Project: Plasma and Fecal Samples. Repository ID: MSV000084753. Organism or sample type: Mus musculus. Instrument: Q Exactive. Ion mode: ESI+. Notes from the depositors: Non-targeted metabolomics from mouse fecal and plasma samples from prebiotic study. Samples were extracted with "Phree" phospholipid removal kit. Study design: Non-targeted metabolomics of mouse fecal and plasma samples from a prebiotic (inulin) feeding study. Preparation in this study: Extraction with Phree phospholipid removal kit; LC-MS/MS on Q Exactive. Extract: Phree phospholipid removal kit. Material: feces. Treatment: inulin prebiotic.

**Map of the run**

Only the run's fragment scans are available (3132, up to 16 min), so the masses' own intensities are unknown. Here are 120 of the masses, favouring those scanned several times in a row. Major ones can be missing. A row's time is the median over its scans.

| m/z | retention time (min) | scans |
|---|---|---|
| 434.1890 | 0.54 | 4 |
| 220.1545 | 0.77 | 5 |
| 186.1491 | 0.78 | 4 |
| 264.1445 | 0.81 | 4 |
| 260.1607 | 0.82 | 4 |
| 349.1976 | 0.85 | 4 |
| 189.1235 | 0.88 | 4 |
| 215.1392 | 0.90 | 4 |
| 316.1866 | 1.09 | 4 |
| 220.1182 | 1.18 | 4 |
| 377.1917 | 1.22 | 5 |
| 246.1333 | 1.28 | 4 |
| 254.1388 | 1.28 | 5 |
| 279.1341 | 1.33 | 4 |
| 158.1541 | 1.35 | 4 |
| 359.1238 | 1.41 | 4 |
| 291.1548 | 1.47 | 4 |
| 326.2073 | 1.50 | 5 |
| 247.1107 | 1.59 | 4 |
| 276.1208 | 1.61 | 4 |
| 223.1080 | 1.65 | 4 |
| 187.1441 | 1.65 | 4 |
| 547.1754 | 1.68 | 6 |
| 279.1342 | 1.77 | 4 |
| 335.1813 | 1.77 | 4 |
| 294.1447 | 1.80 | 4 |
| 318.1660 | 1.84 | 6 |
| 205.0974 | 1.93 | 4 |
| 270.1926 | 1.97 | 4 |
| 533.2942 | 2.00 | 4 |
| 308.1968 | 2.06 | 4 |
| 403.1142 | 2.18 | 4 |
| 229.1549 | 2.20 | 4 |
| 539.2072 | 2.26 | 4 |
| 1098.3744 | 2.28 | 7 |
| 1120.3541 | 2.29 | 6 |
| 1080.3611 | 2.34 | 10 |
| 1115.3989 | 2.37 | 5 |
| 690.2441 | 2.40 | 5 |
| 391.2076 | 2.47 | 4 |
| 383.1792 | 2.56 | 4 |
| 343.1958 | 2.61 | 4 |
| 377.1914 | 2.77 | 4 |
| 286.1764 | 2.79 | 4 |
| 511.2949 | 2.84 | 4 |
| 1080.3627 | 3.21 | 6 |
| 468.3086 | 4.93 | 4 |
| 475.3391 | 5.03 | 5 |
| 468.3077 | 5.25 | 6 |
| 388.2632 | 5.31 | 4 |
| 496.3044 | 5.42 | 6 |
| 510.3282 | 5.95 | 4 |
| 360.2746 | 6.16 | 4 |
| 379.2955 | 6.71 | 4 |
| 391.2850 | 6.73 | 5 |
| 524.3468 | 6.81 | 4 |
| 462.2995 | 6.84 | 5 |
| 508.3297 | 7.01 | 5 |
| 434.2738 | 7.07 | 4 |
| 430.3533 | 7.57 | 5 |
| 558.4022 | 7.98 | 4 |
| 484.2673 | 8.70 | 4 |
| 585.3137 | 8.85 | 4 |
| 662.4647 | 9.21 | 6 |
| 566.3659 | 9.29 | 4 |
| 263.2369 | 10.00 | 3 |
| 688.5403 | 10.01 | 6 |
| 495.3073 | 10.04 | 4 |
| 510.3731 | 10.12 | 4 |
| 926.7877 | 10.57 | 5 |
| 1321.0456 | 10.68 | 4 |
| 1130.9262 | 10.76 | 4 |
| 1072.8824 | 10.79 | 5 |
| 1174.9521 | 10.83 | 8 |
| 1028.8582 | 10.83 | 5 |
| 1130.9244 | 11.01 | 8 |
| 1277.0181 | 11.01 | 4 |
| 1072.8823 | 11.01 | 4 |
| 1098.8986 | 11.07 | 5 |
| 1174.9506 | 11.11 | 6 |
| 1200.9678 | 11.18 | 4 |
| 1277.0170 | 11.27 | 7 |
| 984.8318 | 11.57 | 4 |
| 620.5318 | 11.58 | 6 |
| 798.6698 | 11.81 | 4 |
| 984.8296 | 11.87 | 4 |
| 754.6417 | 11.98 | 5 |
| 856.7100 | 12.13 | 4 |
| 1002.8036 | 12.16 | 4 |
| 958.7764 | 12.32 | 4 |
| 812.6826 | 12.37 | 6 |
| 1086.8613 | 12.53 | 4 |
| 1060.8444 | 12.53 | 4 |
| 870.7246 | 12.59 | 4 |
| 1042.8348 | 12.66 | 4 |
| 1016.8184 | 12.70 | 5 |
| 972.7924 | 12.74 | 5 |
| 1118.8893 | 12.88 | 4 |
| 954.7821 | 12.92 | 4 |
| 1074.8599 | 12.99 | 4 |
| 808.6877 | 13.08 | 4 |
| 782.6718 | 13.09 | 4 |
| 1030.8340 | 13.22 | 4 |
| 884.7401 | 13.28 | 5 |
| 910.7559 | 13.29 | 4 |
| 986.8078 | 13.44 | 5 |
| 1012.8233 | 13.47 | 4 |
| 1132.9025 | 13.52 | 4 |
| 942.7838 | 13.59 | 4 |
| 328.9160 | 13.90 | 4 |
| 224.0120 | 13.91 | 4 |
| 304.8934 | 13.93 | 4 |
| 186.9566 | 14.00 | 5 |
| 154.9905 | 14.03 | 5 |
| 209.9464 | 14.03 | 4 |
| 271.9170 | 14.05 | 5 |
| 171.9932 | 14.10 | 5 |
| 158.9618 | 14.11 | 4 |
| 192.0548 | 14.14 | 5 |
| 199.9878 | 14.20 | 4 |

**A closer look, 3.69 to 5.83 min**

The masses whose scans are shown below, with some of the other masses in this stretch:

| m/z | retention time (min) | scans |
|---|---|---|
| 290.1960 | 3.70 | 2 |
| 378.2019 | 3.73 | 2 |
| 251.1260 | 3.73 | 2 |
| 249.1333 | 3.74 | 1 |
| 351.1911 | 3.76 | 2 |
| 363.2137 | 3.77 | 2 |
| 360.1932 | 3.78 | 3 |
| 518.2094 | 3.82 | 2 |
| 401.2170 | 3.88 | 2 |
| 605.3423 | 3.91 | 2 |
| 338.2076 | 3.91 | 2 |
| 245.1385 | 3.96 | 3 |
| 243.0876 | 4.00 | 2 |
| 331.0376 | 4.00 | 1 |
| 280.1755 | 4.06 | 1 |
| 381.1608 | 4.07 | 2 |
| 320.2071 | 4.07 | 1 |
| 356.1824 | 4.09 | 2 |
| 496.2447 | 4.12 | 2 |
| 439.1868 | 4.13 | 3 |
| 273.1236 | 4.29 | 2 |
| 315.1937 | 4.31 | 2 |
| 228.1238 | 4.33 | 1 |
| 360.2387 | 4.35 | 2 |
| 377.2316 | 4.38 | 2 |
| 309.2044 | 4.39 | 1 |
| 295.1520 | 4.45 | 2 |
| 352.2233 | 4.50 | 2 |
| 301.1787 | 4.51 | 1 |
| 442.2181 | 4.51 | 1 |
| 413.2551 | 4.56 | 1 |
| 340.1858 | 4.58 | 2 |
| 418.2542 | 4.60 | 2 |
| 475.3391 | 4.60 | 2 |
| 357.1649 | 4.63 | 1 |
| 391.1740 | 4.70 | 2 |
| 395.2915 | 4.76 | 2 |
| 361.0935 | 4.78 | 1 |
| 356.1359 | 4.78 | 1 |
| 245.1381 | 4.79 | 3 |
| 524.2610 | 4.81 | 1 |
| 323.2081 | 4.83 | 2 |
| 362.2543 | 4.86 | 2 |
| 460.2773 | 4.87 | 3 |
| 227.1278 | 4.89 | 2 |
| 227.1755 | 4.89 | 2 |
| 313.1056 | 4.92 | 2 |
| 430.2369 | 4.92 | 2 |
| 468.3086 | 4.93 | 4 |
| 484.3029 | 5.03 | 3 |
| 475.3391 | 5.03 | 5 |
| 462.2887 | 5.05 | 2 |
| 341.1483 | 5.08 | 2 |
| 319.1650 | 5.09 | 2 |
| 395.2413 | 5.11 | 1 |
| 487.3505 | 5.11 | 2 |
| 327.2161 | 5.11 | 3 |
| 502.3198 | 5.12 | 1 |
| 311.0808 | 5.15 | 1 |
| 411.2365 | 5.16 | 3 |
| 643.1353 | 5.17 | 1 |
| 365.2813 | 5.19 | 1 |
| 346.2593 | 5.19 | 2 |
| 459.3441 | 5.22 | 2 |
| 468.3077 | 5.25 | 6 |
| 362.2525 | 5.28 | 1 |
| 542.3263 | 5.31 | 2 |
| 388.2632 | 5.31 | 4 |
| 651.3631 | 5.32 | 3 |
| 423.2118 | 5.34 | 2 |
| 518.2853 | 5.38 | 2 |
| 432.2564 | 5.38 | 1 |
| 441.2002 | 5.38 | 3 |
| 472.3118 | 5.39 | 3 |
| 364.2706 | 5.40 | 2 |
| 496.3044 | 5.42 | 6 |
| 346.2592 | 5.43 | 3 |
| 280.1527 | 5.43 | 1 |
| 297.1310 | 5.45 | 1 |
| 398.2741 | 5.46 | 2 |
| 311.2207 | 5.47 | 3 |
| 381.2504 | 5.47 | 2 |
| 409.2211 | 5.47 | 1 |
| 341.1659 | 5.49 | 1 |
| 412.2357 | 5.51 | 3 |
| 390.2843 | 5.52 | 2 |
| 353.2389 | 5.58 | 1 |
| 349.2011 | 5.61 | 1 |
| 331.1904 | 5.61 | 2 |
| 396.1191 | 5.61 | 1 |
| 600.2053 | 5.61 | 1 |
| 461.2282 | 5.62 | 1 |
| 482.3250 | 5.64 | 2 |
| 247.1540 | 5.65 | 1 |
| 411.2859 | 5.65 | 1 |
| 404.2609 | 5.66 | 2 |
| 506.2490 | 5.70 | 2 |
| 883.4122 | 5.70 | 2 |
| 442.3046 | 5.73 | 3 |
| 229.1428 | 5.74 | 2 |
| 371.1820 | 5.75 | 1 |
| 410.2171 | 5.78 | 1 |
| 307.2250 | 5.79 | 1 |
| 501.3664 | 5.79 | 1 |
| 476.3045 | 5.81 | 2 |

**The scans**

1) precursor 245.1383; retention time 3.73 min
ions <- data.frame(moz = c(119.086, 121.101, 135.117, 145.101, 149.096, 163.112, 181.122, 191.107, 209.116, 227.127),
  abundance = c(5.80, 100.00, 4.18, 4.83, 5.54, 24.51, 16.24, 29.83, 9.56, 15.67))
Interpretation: Likely formula C12H20O5 ([M+H]+, ion C12H21O5+). Estimated probability 0.99.
Peaks: 227.127: C12H19O4+ (loss of H2O) | 191.107: C12H15O2+ (loss of 3 H2O) | 181.122: C11H17O2+ (loss of CH2O2 + H2O) | 163.112: C11H15O+ | 149.096: C10H13O+ | 145.101: C11H13+ | 135.117: C10H15+ | 121.101: C9H13+ | 119.086: C9H11+

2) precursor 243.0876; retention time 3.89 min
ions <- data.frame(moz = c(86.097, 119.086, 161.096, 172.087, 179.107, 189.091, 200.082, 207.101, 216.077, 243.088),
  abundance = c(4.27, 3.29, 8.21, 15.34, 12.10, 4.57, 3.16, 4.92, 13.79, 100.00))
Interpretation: Likely lumichrome, Cc1cc2nc3[nH]c(=O)[nH]c(=O)c3nc2cc1C or a close isomer (C12H10N4O2, [M+H]+).

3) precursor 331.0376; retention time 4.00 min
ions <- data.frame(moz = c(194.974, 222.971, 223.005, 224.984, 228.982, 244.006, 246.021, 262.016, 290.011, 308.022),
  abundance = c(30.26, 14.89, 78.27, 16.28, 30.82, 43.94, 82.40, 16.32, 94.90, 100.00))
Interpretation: Probably not a sample metabolite as such: iron adduct ion, FeC14H15N2O4+. Estimated probability 0.81.

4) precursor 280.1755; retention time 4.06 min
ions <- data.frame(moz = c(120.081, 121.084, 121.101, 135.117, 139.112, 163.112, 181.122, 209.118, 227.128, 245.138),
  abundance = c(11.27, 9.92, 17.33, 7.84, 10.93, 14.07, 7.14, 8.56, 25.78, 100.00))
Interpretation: Likely formula C12H22O6 ([M+NH4]+, ion C12H26NO6+). Estimated probability 0.97.
Peaks: 245.138: C12H21O5+ (loss of H2O + NH3) | 227.128: C12H19O4+ (loss of 2 H2O + NH3) | 209.118: C12H17O3+ | 181.122: C11H17O2+ | 163.112: C11H15O+ | 139.112: C9H15O+ | 135.117: C10H15+ | 121.101: C9H13+

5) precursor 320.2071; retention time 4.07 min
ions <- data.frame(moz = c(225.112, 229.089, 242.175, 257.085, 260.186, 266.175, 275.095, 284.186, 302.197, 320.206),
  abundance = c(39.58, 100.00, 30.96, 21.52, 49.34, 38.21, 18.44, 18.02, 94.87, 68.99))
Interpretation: Best ion formula, uncertain: C15H30NO6+. Estimated probability 0.55.
Peaks: 320.206: C15H30NO6+ precursor | 302.197: C15H28NO5+ (loss of H2O) | 284.186: C15H26NO4+ (loss of 2 H2O) | 266.175: C15H24NO3+ (loss of 3 H2O) | 260.186: C13H26NO4+ (loss of C2H4O2) | 242.175: C13H24NO3+ (loss of C2H6O3) | 225.112: C12H17O4+

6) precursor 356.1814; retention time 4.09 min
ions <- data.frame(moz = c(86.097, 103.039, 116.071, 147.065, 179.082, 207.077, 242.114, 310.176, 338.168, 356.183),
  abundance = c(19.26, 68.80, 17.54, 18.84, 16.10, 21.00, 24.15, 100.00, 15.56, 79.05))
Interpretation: Best ion formula, uncertain: C16H26N3O6+. Estimated probability 0.78.
Peaks: 356.183: C16H26N3O6+ precursor | 310.176: C15H24N3O4+ (loss of CH2O2) | 242.114: C10H16N3O4+ | 207.077: C10H11N2O3+ | 179.082: C9H11N2O2+ | 147.065: C6H11O4+ | 116.071: C5H10NO2+ | 103.039: C4H7O3+ | 86.097: C5H12N+

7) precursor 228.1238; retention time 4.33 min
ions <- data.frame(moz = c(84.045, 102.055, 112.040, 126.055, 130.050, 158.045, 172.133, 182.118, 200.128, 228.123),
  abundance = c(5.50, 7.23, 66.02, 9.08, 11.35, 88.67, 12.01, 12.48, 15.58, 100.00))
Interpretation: Best ion formula, uncertain: C11H18NO4+. Estimated probability 0.55.
Peaks: 228.123: C11H18NO4+ precursor | 200.128: C10H18NO3+ (loss of CO) | 182.118: C10H16NO2+ (loss of CH2O2) | 172.133: C9H18NO2+ (loss of C2O2) | 158.045: C6H8NO4+ (loss of C5H10) | 130.050: C5H8NO3+ (loss of C6H10O) | 126.055: C6H8NO2+ | 112.040: C5H6NO2+ | 102.055: C4H8NO2+ | 84.045: C4H6NO+

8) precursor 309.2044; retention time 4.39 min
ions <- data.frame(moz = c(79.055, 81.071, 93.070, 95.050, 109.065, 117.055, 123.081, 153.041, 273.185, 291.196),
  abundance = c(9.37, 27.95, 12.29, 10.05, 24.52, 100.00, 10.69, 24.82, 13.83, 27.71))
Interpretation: Best ion formula, uncertain: C18H29O4+. Estimated probability 0.74.
Peaks: 291.196: C18H27O3+ (loss of H2O) | 273.185: C18H25O2+ (loss of 2 H2O) | 123.081: C8H11O+ | 117.055: C5H9O3+ | 109.065: C7H9O+ | 95.050: C6H7O+ | 93.070: C7H9+ | 81.071: C6H9+ | 79.055: C6H7+

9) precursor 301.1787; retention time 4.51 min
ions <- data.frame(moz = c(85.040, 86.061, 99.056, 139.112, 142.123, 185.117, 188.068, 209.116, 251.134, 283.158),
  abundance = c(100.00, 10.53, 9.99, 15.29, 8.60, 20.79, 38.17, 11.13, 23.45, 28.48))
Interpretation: Small ions: 142.123 C8H16NO+, 139.112 C9H15O+, 99.056 C4H7N2O+, 86.061 C4H8NO+, 85.040 C3H5N2O+.

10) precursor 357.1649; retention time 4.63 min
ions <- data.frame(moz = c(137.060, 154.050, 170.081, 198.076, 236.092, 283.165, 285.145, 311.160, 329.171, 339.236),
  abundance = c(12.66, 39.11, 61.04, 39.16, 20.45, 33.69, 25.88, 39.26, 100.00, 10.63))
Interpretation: Best ion formula, uncertain: C16H25N2O7+. Estimated probability 0.57.
Peaks: 329.171: C15H25N2O6+ (loss of CO) | 311.160: C15H23N2O5+ (loss of CH2O2) | 285.145: C13H21N2O5+ (loss of C3H4O2) | 283.165: C14H23N2O4+ (loss of C2H2O3) | 236.092: C12H14NO4+ | 198.076: C9H12NO4+ | 170.081: C8H12NO3+ | 154.050: C7H8NO3+ | 137.060: C8H9O2+

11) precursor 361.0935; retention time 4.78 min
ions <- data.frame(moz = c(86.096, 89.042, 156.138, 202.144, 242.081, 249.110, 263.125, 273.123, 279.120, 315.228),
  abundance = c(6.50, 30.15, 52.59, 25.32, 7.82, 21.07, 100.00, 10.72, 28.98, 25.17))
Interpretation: Small ions: 156.138 C9H18NO+, 86.096 C5H12N+.

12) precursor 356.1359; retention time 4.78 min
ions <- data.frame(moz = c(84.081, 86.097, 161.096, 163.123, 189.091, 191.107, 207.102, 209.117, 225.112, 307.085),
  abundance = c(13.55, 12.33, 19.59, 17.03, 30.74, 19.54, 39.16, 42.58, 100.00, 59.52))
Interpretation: Tentative formulas, best first: C13H26NO8S+, score 0.09. Small ions: 163.123 C10H15N2+, 86.097 C5H12N+, 84.081 C5H10N+.

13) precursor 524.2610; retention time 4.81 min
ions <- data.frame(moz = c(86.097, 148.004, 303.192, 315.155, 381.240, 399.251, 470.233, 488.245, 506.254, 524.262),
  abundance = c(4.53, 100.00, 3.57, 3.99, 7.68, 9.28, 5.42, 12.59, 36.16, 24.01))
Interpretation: Best ion formula, uncertain: C25H38N3O9+. Another ion of the same compound would help confirm this. Estimated probability 0.54.
Peaks: 524.262: C25H38N3O9+ precursor | 399.251: C20H35N2O6+ | 381.240: C20H33N2O5+ | 86.097: C5H12N+

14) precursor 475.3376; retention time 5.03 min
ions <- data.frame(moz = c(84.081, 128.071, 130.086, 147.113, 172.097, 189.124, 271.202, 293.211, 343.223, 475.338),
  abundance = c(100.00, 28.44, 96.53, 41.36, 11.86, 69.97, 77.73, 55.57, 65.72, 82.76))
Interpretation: Best ion formula, uncertain: C24H47N2O7+. Estimated probability 0.59.
Peaks: 475.338: C24H47N2O7+ precursor | 343.223: C17H31N2O5+ | 271.202: C14H27N2O3+ | 189.124: C8H17N2O3+ | 172.097: C8H14NO3+ | 147.113: C6H15N2O2+ | 130.086: C6H12NO2+ | 128.071: C6H10NO2+ | 84.081: C5H10N+

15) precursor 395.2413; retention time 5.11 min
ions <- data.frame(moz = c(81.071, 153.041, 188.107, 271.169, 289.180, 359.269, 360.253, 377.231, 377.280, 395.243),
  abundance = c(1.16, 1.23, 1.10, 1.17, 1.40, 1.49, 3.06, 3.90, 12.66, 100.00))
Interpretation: Best ion formula, uncertain: C20H36NaO6+. A better scan would help confirm this.

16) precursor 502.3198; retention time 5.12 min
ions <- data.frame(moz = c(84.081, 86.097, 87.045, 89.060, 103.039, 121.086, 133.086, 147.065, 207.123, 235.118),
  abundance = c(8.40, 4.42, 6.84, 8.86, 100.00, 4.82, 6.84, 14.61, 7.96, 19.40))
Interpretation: Likely formula C22H44O11 ([M+NH4]+, ion C22H48NO11+). Estimated probability 0.95.
Possible structures for C22H44O11 [M+NH4]+ (probability): CC(C)(C)OC(=O)COCCOCCOCCOCCOCCOCCOCCOCCO 34% | COCCOCCOCCOCCOCCOCCOCCOCCOCC(=O)OC(C)C (in silico) 6% | other 60%
Peaks: 235.118: C10H19O6+ | 207.123: C9H19O5+ | 147.065: C6H11O4+ | 133.086: C6H13O3+ | 121.086: C5H13O3+ | 103.039: C4H7O3+ | 89.060: C4H9O2+ | 87.045: C4H7O2+

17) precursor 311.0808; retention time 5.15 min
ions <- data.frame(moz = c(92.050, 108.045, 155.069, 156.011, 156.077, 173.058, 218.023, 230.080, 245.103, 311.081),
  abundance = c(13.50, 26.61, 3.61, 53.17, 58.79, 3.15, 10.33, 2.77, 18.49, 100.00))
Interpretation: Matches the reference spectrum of Sulfadimethoxine. Formula C12H14N4O4S, ion [M+H]+, structure COc1cc(NS(=O)(=O)c2ccc(N)cc2)nc(OC)n1. No standard was run, so an isomer is possible.
Peaks: 311.081: C12H15N4O4S+ precursor | 245.103: C12H13N4O2+ (loss of H2O2S) | 218.023: C6H8N3O4S+ (*S(=O)(=O)Nc1cc(OC)nc(OC)n1) | 156.077: C6H10N3O2+ (*Nc1cc(OC)nc(OC)n1) | 156.011: C6H6NO2S+ (*S(=O)(=O)c1ccc(N)cc1) | 108.045: C6H6NO+ | 92.050: C6H6N+ (*c1ccc(N)cc1)

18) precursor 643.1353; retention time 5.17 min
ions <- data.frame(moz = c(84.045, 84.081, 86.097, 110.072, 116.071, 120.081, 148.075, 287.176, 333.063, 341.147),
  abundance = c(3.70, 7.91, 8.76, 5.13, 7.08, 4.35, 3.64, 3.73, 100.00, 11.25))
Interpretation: Elutes with scan 17, and together they fit one molecule, C12H14N4O4S, as [M+H]+ there and [2M+Na]+ here. Likely Sulfadimethoxine, COc1cc(NS(=O)(=O)c2ccc(N)cc2)nc(OC)n1 (C12H14N4O4S, [2M+Na]+). Another ion of the same compound would help confirm this. Estimated probability 0.71.
Peaks: 120.081: C8H10N+ | 116.071: C5H10NO2+ | 110.072: C5H8N3+ | 86.097: C5H12N+ | 84.081: C5H10N+

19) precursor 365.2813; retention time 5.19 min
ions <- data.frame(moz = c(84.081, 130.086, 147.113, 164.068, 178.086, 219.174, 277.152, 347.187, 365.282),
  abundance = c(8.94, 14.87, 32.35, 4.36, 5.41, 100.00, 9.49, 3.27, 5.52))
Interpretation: Likely formula C21H36N2O3 ([M+H]+, ion C21H37N2O3+). Estimated probability 0.96.
Possible structures for C21H36N2O3 [M+H]+ (probability): CC(C)(C)c1cc(CNCCCCC(N)C(=O)O)cc(C(C)(C)C)c1O (in silico) 20% | other 80%
Peaks: 365.282: C21H37N2O3+ precursor | 219.174: C15H23O+ | 178.086: C10H12NO2+ | 147.113: C6H15N2O2+ | 130.086: C6H12NO2+ | 84.081: C5H10N+

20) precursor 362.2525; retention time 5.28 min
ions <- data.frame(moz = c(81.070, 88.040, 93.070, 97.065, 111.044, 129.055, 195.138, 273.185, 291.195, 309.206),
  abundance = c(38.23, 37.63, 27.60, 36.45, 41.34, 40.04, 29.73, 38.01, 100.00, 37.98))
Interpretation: Tentative formulas, best first: C18H36NO6+, score 0.85. If right, neutral C18H35NO6, [M+H]+. Under C18H36NO6+: assigned ions: 309.206 C18H29O4+, 291.195 C18H27O3+, 273.185 C18H25O2+, 195.138 C12H19O2+, 129.055 C6H9O3+, 111.044 C6H7O2+, 97.065 C6H9O+, 93.070 C7H9+, 88.040 C3H6NO2+, 81.070 C6H9+.

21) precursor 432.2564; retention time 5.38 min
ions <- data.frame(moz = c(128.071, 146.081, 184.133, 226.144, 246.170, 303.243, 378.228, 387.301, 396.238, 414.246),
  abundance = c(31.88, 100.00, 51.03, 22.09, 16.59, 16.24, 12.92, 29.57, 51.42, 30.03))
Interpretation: The ion is C19H39NNaO8+. Another ion of the same compound would help confirm this. Estimated probability 0.90.
Peaks: 414.246: C19H37NNaO7+ (loss of H2O) | 246.170: C12H24NO4+ | 226.144: C12H20NO3+ | 184.133: C10H18NO2+ | 146.081: C6H12NO3+ | 128.071: C6H10NO2+

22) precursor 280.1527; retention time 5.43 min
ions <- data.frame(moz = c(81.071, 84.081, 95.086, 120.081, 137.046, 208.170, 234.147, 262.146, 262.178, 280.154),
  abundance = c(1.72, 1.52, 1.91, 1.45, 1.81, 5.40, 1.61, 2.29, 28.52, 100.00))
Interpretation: Small ions: 137.046 C5H5N4O+, 95.086 C7H11+, 84.081 C5H10N+, 81.071 C6H9+.

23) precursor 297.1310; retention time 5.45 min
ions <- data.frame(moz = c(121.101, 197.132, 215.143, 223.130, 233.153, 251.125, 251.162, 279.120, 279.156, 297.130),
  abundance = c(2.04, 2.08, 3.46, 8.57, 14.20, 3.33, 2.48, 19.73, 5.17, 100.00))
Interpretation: The ion is C13H22NaO6+. Estimated probability 0.90.
Peaks: 297.130: C13H22NaO6+ precursor | 279.120: C13H20NaO5+ (loss of H2O) | 251.125: C12H20NaO4+ (loss of CH2O2) | 223.130: C11H20NaO3+ (loss of C2H2O3) | 121.101: C9H13+

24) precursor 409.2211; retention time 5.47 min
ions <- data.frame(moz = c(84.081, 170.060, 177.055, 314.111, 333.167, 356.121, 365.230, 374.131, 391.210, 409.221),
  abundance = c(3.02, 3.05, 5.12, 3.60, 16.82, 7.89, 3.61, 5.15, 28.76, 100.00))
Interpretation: Losses from the precursor: H2O to 391.210. Small ions: 84.081 C5H10N+.

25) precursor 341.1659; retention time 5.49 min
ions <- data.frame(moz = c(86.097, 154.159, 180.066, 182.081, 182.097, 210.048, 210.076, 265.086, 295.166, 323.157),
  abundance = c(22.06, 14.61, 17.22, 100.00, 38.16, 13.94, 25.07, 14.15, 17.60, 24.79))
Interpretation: Small ions: 154.159 C10H20N+, 86.097 C5H12N+.

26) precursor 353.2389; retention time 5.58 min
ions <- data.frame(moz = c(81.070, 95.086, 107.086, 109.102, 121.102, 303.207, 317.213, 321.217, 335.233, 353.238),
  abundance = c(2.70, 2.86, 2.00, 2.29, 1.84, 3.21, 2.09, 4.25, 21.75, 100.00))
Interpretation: Small ions: 121.102 C9H13+, 109.102 C8H13+, 107.086 C8H11+, 95.086 C7H11+, 81.070 C6H9+.

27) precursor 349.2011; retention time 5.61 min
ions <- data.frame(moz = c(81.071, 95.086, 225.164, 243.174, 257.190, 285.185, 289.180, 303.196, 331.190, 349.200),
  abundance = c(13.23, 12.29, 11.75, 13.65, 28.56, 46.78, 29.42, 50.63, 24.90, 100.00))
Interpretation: The ion is C20H29O5+. Estimated probability 1.00.
Peaks: 349.200: C20H29O5+ precursor | 331.190: C20H27O4+ (loss of H2O) | 303.196: C19H27O3+ (loss of CH2O2) | 289.180: C18H25O3+ (loss of C2H4O2) | 285.185: C19H25O2+ (loss of CH2O2 + H2O) | 257.190: C18H25O+ (loss of C2H4O4) | 243.174: C17H23O+ | 225.164: C17H21+ | 95.086: C7H11+ | 81.071: C6H9+

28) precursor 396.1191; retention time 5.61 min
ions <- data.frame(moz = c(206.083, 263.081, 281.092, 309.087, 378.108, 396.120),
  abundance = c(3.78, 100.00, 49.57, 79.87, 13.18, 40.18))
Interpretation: Likely formula C20H17N3O6 ([M+H]+, ion C20H18N3O6+). Estimated probability 0.94.
Possible structures for C20H17N3O6 [M+H]+ (probability): O=C(NC(CO)C(=O)O)c1cc2c([nH]c3ccccc32)c(-c2ccc(CO)o2)n1 (in silico) 20% | other 80%
Peaks: 396.120: C20H18N3O6+ precursor | 378.108: C20H16N3O5+ (loss of H2O) | 309.087: C17H13N2O4+ (loss of C3H5NO2) | 281.092: C16H13N2O3+ | 263.081: C16H11N2O2+

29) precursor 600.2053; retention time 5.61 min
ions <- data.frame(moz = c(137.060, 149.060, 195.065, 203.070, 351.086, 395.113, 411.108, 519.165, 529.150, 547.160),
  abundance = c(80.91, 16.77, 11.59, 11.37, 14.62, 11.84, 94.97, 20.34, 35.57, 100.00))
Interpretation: Likely formula C30H30O12 ([M+NH4]+, ion C30H34NO12+). Estimated probability 0.92.
Peaks: 547.160: C30H27O10+ (loss of 2 H2O + NH3) | 529.150: C30H25O9+ | 519.165: C29H27O9+ | 411.108: C22H19O8+ | 395.113: C22H19O7+ | 351.086: C20H15O6+ | 203.070: C12H11O3+ | 195.065: C10H11O4+ | 149.060: C9H9O2+ | 137.060: C8H9O2+

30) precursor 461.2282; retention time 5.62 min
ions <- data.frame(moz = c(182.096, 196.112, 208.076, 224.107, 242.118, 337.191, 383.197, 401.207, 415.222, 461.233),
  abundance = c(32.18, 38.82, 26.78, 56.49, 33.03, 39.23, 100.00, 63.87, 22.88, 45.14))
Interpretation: Likely formula C24H32N2O7 ([M+H]+, ion C24H33N2O7+). Estimated probability 0.78.
Peaks: 461.233: C24H33N2O7+ precursor | 415.222: C23H31N2O5+ (loss of CH2O2) | 401.207: C22H29N2O5+ (loss of C2H4O2) | 383.197: C22H27N2O4+ (loss of C2H6O3) | 337.191: C21H25N2O2+ | 242.118: C15H16NO2+ | 224.107: C15H14NO+ | 208.076: C14H10NO+ | 196.112: C14H14N+ | 182.096: C13H12N+

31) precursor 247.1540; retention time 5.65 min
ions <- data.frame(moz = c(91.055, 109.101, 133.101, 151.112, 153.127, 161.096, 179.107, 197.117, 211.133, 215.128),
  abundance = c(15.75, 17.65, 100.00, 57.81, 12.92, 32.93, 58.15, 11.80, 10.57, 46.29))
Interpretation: Likely formula C12H22O5 ([M+H]+, ion C12H23O5+). Estimated probability 1.00.
Possible structures for C12H22O5 [M+H]+ (probability): COC(=O)CC(O)CCCCCCCC(=O)O (in silico) 6% | 3-hydroxydodecanedioic acid, O=C(O)CCCCCCCCC(O)CC(=O)O 5% | other 89%
Peaks: 215.128: C11H19O4+ (loss of CH4O) | 211.133: C12H19O3+ (loss of 2 H2O) | 197.117: C11H17O3+ | 179.107: C11H15O2+ | 161.096: C11H13O+ | 153.127: C10H17O+ (loss of C2H6O4) | 151.112: C10H15O+ | 133.101: C10H13+ | 109.101: C8H13+ | 91.055: C7H7+

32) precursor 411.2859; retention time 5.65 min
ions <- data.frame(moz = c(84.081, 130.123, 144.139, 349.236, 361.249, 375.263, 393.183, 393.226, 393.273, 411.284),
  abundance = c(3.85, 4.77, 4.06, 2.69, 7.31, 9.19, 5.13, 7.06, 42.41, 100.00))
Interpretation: Best ion formula, uncertain: C22H39N2O5+.

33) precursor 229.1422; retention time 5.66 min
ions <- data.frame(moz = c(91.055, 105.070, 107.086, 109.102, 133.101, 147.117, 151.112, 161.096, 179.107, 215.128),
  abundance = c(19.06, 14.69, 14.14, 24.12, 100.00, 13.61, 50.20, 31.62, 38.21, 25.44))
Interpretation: Likely formula C12H20O4 ([M+H]+, ion C12H21O4+). Estimated probability 0.96.
Peaks: 215.128: C11H19O4+ (loss of CH2) | 179.107: C11H15O2+ | 161.096: C11H13O+ | 151.112: C10H15O+ (loss of C2H6O3) | 147.117: C11H15+ | 133.101: C10H13+ | 109.102: C8H13+ | 107.086: C8H11+ | 105.070: C8H9+ | 91.055: C7H7+

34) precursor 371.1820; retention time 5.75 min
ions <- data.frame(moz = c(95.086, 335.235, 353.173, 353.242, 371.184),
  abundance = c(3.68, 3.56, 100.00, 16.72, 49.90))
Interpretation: Likely formula C20H28O5 ([M+Na]+, ion C20H28NaO5+). Estimated probability 0.93.
Peaks: 371.184: C20H28NaO5+ precursor | 353.173: C20H26NaO4+ (loss of H2O)

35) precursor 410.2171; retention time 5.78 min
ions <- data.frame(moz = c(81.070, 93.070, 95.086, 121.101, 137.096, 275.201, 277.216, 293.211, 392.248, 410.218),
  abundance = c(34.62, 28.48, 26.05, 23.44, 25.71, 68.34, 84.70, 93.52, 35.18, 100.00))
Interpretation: C21H32NO7+ fits the precursor's mass; [M+H]+ of C21H31NO7. Structure not assigned.
Peaks: 410.218: C21H32NO7+ precursor | 293.211: C18H29O3+ | 277.216: C18H29O2+ | 275.201: C18H27O2+ | 137.096: C9H13O+ | 121.101: C9H13+ | 95.086: C7H11+ | 93.070: C7H9+ | 81.070: C6H9+

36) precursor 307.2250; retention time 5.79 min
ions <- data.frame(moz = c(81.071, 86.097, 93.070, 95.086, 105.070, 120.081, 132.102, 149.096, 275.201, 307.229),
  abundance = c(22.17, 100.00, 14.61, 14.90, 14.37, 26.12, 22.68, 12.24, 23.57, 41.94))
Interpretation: Small ions: 105.070 C8H9+, 95.086 C7H11+, 93.070 C7H9+, 86.097 C5H12N+, 81.071 C6H9+.

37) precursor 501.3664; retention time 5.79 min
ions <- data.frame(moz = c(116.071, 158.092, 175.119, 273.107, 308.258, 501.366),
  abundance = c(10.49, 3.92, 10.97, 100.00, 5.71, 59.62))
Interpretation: Best ion formula, uncertain: C28H50N2NaO4+. Another ion of the same compound would help confirm this.

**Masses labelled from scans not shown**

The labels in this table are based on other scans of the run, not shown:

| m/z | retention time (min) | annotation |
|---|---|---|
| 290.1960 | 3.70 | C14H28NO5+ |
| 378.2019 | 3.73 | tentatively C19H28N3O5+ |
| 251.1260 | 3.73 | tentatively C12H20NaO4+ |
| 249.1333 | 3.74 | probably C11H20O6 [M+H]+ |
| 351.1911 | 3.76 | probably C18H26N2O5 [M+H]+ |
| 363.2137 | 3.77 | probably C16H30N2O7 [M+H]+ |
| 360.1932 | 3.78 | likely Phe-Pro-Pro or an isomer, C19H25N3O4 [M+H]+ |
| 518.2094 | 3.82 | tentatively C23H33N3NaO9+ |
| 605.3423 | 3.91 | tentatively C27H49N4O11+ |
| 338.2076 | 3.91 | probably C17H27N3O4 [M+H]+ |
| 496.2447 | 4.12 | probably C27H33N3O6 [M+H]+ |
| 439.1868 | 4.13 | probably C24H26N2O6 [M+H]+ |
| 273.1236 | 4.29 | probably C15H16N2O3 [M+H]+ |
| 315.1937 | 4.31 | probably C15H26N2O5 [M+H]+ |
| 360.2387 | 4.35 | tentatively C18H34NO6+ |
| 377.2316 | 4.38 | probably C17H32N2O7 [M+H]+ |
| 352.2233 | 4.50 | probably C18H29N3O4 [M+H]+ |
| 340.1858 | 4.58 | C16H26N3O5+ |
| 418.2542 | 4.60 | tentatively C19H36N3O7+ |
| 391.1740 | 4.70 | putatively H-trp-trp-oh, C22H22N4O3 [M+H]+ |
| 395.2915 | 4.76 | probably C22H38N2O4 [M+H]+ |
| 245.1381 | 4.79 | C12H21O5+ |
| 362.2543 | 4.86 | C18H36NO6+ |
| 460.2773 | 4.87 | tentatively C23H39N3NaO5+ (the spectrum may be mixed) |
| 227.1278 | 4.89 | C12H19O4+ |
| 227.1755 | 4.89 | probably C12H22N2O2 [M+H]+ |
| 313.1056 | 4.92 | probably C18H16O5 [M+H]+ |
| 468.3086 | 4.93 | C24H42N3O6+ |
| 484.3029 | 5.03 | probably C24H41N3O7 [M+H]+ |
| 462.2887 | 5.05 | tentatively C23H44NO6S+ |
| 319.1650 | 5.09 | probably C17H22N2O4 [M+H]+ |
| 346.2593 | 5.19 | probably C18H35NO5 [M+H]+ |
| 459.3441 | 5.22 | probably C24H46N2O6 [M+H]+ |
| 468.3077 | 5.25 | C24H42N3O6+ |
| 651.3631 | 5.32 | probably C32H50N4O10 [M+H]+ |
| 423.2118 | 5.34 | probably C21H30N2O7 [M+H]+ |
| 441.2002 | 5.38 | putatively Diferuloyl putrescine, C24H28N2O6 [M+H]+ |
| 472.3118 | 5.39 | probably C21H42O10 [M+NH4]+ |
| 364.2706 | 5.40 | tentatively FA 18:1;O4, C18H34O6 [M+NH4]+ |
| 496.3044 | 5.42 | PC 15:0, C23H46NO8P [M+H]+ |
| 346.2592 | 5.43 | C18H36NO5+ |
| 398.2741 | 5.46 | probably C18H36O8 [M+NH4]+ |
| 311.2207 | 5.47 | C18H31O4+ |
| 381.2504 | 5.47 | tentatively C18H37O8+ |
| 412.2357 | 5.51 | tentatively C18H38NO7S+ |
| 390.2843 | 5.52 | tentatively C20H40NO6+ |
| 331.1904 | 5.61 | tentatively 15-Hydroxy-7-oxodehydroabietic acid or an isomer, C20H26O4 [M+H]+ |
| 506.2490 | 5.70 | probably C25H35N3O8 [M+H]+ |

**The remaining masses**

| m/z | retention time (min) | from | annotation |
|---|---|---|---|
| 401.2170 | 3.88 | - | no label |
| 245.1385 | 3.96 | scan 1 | probably C12H20O5 [M+H]+ |
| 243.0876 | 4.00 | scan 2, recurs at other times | likely lumichrome or an isomer, C12H10N4O2 [M+H]+ (perhaps background, or a peak's tail) |
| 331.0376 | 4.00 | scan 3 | probably an iron adduct ion |
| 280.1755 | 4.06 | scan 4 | probably C12H22O6 [M+NH4]+ |
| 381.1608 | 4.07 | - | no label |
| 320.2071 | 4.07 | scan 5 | tentatively C15H30NO6+ |
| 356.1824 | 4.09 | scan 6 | tentatively C16H26N3O6+ |
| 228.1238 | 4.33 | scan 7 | tentatively C11H18NO4+ |
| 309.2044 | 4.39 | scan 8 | tentatively C18H29O4+ |
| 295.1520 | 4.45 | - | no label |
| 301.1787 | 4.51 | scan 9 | no label |
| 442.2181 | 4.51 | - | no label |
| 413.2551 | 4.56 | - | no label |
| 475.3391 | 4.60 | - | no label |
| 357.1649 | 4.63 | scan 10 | tentatively C16H25N2O7+ |
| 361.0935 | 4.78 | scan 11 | no label |
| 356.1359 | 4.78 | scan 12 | no label |
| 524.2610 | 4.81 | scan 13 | tentatively C25H38N3O9+ |
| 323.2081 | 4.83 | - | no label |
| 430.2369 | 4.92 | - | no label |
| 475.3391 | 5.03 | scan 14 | tentatively C24H47N2O7+ |
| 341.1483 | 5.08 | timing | probably [M+Na]+ of the molecule that gives 319.1650 (C17H22N2O4) |
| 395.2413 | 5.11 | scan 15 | tentatively C20H36NaO6+ |
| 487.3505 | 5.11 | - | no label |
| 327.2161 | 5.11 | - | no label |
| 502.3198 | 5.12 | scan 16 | probably C22H44O11 [M+NH4]+ |
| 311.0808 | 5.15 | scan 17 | putatively Sulfadimethoxine, C12H14N4O4S [M+H]+, often an added standard |
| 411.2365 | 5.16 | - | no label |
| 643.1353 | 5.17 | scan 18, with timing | probably [2M+Na]+ of the molecule that gives 311.0808 (putatively Sulfadimethoxine), often an added standard |
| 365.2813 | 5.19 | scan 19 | probably C21H36N2O3 [M+H]+ |
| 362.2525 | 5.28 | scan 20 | no label |
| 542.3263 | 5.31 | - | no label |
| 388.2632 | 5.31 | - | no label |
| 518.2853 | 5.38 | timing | probably [M+Na]+ of the molecule that gives 496.3044 (PC 15:0) |
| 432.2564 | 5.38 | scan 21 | probably C19H39NNaO8+ |
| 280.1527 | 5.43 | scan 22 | no label |
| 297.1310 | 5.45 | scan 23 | C13H22NaO6+ |
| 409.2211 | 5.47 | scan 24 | no label |
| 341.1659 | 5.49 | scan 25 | no label |
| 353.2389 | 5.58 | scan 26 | no label |
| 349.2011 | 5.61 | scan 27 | C20H29O5+ |
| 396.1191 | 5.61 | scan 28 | probably C20H17N3O6 [M+H]+ |
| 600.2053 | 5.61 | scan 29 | probably C30H30O12 [M+NH4]+ |
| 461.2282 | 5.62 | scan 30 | probably C24H32N2O7 [M+H]+ |
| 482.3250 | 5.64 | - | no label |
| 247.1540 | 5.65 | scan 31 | probably C12H22O5 [M+H]+ |
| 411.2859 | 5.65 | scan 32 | tentatively C22H39N2O5+ |
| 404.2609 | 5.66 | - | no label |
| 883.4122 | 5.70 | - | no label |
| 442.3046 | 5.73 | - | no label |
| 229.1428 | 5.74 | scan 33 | probably C12H20O4 [M+H]+ |
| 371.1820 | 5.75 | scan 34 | probably C20H28O5 [M+Na]+ |
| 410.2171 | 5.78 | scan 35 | probably C21H31NO7 [M+H]+ |
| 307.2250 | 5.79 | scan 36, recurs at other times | no label (perhaps background, or a peak's tail) |
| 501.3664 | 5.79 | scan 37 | tentatively C28H50N2NaO4+ |
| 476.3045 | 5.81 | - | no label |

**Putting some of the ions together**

- At 5.09 min, 2 masses probably come from one molecule, C17H22N2O4: 319.1650 [M+H]+ and 341.1483 [M+Na]+.
- At 5.15 min, 2 masses probably come from one molecule, putatively Sulfadimethoxine (C12H14N4O4S), often an added standard: 311.0808 [M+H]+ and 643.1353 [2M+Na]+.
- At 5.42 min, 2 masses probably come from one molecule, PC 15:0 (C23H46NO8P): 496.3044 [M+H]+ and 518.2853 [M+Na]+.